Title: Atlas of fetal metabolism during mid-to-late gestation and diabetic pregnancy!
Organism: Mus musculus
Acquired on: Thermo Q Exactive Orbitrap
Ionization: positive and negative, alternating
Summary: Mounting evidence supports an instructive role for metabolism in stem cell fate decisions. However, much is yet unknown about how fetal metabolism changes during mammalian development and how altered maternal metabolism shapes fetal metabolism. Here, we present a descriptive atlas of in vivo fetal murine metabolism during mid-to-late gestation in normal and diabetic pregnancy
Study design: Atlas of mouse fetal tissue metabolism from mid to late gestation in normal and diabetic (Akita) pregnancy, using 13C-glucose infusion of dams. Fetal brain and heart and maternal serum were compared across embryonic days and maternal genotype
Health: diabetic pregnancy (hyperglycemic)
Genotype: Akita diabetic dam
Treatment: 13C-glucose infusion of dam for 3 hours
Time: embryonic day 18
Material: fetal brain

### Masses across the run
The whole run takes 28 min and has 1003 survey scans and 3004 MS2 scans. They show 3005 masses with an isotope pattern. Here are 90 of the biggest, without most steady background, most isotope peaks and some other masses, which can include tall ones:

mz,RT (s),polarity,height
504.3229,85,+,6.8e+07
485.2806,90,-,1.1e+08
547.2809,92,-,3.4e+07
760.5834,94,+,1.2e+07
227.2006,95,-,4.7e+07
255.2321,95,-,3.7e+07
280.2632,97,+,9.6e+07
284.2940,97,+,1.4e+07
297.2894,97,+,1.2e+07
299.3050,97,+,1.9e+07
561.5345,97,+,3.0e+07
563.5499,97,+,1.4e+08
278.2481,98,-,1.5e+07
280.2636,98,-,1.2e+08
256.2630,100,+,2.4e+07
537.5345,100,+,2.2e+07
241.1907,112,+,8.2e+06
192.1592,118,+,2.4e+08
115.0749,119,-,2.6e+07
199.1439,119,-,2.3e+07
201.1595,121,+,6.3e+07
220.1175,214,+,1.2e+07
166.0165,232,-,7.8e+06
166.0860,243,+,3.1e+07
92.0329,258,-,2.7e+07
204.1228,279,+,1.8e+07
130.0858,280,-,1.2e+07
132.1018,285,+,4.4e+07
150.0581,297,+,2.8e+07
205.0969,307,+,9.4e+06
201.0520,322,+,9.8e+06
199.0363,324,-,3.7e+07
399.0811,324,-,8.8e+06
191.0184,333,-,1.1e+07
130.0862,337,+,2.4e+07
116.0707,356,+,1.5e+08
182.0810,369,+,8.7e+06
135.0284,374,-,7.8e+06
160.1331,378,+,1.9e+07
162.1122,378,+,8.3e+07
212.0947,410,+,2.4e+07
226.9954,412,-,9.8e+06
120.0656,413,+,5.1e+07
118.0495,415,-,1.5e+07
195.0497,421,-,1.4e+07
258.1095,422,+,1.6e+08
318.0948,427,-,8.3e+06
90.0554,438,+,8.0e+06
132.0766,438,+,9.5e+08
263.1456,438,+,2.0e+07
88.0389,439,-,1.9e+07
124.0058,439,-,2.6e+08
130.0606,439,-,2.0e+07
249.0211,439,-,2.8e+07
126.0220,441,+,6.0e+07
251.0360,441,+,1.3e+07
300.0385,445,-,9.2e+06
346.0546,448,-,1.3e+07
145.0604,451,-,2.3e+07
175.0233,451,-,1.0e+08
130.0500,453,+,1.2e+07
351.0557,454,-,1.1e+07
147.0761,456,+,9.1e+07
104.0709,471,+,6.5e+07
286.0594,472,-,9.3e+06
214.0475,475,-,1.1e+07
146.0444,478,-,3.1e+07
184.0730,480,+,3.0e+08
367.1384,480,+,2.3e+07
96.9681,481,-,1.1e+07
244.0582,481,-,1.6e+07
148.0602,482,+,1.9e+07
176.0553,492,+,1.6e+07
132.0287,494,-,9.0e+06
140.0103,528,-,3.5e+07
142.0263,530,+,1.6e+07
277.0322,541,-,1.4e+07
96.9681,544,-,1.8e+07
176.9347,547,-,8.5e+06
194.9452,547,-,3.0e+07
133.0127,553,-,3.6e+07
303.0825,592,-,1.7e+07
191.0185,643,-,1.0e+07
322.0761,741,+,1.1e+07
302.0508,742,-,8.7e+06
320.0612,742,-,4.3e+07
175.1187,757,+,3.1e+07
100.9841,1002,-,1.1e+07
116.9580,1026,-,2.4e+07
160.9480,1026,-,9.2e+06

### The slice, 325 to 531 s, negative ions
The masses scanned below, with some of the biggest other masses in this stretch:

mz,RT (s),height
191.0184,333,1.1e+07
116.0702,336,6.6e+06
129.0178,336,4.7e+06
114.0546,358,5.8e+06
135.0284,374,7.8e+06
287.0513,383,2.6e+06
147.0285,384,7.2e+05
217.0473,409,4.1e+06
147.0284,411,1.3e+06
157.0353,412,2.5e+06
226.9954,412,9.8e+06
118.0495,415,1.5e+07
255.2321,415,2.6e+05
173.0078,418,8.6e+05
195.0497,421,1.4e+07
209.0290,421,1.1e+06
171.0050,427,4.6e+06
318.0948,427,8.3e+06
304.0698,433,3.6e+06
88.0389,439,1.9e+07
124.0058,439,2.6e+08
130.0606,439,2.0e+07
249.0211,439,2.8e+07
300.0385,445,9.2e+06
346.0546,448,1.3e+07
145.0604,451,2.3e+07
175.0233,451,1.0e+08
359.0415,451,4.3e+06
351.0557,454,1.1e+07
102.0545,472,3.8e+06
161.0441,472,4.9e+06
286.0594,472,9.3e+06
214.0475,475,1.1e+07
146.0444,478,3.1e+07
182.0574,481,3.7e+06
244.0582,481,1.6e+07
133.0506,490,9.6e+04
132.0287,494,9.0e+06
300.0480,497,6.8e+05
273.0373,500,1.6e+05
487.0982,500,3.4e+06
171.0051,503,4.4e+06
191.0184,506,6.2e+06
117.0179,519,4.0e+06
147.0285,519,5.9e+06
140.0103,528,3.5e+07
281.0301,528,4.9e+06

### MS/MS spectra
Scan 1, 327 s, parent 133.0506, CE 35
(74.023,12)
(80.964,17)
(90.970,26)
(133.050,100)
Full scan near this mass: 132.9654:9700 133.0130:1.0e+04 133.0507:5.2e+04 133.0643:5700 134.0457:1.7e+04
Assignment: Tentative composition C5H9O4-. This scan alone may not settle the call.

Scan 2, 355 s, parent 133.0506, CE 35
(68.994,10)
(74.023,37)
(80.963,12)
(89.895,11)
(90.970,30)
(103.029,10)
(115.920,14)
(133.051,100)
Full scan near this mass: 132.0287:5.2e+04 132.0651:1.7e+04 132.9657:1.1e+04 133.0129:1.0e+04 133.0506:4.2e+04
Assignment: Tentative composition C5H9O4-. This scan alone may not settle the call.

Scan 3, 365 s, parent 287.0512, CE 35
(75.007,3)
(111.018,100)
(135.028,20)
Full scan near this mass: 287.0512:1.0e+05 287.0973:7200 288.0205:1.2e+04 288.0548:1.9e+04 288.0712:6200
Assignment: Tentative composition C10H11N2O8-. This scan alone may not settle the call. Confidence 0.83.
Chance of each structure for C10H12N2O8 [M-H]-:
  Orotidine, O=C(O)c1cc(=O)[nH]c(=O)n1C1OC(CO)C(O)C1O 31%
  none of these 69%

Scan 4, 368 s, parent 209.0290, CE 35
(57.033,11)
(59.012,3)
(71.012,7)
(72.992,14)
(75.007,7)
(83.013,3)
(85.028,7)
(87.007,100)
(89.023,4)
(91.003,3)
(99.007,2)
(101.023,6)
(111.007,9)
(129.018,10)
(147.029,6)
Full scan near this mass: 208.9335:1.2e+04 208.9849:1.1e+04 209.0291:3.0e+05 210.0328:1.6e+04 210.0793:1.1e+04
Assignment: The ion is C6H9O8-. Some main peaks are unassigned, so the spectrum may be mixed.

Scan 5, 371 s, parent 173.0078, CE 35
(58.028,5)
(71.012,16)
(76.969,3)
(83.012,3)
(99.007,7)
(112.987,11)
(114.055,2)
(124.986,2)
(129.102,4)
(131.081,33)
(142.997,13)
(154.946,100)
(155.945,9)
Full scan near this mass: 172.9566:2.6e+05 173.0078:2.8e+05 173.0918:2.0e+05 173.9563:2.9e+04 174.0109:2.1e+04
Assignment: The ion is C6H5O6-. This scan alone may not settle the call. Some main peaks are unassigned, so the spectrum may be mixed. The spectrum may be mixed.

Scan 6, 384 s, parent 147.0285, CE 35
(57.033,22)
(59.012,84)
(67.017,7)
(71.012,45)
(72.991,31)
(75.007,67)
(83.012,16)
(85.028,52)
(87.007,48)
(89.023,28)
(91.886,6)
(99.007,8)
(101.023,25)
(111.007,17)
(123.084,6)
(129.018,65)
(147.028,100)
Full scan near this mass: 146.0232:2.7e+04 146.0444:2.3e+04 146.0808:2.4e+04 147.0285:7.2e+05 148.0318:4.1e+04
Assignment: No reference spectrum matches. No confident formula. Losses from the precursor: H2O to 129.018, 2 H2O to 111.007, CH2O2 to 101.023, C2H4O2 to 87.007.

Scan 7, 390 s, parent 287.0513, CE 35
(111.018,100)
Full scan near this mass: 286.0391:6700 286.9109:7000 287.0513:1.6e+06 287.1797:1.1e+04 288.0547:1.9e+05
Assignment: Tentative composition C10H11N2O8-. Confidence 0.76.
Chance of each structure for C10H12N2O8 [M-H]-:
  Orotidine, O=C(O)c1cc(=O)[nH]c(=O)n1C1OC(CO)C(O)C1O 16%
  none of these 84%

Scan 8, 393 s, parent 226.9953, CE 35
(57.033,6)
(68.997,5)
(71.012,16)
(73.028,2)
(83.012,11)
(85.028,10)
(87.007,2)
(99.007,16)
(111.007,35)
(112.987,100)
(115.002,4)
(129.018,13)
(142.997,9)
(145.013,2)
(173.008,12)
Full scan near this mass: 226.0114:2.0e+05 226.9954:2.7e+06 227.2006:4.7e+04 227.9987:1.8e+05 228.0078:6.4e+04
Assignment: Tentative composition C6H8ClO7-. This ion alone may not settle the call. Some main peaks are unassigned, so the spectrum may be mixed.

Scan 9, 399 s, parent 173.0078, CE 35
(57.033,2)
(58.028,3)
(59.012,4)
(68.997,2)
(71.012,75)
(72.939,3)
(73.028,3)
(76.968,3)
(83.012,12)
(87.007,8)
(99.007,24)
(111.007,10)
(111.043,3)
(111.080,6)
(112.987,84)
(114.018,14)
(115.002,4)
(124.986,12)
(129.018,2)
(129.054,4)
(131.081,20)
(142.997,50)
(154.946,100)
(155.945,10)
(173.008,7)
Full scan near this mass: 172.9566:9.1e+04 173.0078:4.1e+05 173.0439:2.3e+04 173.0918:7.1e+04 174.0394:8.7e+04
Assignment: The ion is C6H5O6-. This scan alone may not settle the call.

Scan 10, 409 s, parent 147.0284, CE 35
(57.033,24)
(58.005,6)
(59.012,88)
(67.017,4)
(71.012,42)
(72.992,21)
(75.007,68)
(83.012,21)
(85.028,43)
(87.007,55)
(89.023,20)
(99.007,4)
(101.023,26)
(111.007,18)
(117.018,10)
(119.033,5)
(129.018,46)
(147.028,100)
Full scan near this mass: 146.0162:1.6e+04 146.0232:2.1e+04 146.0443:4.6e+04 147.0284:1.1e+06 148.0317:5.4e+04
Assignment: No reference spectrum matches. No confident formula. Losses from the precursor: H2O to 129.018, CH2O2 to 101.023, C2H4O2 to 87.007, CH2O2 + H2O to 83.012.

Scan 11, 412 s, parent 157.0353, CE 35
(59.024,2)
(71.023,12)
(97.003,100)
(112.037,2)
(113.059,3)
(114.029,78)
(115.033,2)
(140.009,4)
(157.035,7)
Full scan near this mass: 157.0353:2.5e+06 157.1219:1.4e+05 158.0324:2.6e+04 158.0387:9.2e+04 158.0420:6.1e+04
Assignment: Tentative composition C4H5N4O3-. The call may need more than this one scan. Some main peaks are unassigned, so the spectrum may be mixed.

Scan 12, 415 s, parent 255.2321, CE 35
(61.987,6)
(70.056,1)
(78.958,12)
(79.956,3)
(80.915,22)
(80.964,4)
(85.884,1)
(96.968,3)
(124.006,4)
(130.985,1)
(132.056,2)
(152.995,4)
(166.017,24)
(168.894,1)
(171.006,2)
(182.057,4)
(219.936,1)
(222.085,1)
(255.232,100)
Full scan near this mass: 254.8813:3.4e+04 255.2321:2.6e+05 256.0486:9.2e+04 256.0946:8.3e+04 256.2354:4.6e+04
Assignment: The ion is C16H31O2-.

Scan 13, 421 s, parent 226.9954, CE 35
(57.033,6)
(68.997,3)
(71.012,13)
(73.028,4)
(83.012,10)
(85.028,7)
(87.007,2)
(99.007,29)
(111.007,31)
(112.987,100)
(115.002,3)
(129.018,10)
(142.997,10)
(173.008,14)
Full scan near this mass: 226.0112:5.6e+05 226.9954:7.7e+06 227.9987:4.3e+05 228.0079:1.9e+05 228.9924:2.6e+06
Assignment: Tentative composition C6H8ClO7-. This ion alone may not settle the call. Some main peaks are unassigned, so the spectrum may be mixed.

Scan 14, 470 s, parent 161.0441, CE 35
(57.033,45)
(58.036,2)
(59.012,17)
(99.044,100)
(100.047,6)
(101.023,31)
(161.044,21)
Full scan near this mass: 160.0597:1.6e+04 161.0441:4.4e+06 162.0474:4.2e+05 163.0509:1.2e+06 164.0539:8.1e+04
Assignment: The ion is C6H9O5-. This scan alone may not settle the call. Some main peaks are unassigned, so the spectrum may be mixed.

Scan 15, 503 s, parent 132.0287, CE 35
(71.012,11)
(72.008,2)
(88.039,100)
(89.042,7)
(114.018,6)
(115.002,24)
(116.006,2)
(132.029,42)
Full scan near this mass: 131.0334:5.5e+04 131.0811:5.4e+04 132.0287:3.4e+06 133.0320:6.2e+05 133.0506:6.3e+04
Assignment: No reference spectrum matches. No confident formula. Losses from the precursor: NH3 to 115.002, CO2 to 88.039.

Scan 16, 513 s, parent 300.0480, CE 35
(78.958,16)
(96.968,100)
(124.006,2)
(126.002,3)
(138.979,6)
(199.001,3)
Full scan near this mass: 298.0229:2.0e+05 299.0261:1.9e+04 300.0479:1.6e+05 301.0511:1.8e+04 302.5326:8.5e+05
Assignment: The ion is C8H15NO9P-. This scan alone may not settle the call. Some main peaks are unassigned, so the spectrum may be mixed.

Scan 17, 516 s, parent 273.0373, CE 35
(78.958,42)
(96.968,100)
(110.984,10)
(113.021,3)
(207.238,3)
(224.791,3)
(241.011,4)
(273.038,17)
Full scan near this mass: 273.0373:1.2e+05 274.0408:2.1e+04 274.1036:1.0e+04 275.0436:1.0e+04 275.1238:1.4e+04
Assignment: Ion C7H14O9P-, likely [M-H]- of C7H15O9P; structure open. Some main peaks are unassigned, so the spectrum may be mixed.

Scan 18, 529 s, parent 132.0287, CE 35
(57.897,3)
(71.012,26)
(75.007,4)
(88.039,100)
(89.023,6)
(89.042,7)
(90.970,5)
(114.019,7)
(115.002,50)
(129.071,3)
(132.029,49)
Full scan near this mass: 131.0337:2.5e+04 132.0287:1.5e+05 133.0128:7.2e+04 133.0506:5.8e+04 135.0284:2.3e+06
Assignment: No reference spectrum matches. No confident formula. Losses from the precursor: NH3 to 115.002, CO2 to 88.039.

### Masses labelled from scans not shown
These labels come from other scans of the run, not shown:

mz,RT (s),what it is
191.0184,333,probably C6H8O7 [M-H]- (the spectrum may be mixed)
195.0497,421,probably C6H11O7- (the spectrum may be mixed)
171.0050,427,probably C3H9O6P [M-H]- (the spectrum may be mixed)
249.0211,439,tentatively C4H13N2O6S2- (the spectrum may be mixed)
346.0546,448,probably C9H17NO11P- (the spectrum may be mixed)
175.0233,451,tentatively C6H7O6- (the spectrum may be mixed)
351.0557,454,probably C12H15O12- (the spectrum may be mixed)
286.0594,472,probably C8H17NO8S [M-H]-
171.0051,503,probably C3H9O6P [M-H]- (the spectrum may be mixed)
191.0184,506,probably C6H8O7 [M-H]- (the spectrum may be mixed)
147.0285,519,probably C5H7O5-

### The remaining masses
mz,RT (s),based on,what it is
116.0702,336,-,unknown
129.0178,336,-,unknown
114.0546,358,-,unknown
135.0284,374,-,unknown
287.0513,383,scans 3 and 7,tentatively C10H11N2O8-
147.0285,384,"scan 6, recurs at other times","unknown (perhaps background, or a peak's tail)"
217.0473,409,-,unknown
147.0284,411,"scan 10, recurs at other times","unknown (perhaps background, or a peak's tail)"
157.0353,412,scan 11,tentatively C4H5N4O3- (the spectrum may be mixed)
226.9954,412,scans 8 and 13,tentatively C6H8ClO7- (the spectrum may be mixed)
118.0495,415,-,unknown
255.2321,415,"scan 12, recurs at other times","probably C16H31O2- (perhaps background, or a peak's tail)"
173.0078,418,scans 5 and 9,probably C6H5O6- (the spectrum may be mixed)
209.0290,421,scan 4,probably C6H9O8- (the spectrum may be mixed)
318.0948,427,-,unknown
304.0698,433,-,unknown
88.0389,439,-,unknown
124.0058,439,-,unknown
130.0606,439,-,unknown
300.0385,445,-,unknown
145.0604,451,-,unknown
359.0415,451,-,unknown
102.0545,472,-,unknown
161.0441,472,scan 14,probably C6H9O5- (the spectrum may be mixed)
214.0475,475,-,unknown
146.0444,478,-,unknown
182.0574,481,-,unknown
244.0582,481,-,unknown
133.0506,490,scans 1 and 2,tentatively C5H9O4-
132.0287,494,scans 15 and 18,unknown
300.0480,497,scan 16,probably C8H15NO9P- (the spectrum may be mixed)
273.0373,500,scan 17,probably C7H15O9P [M-H]- (the spectrum may be mixed)
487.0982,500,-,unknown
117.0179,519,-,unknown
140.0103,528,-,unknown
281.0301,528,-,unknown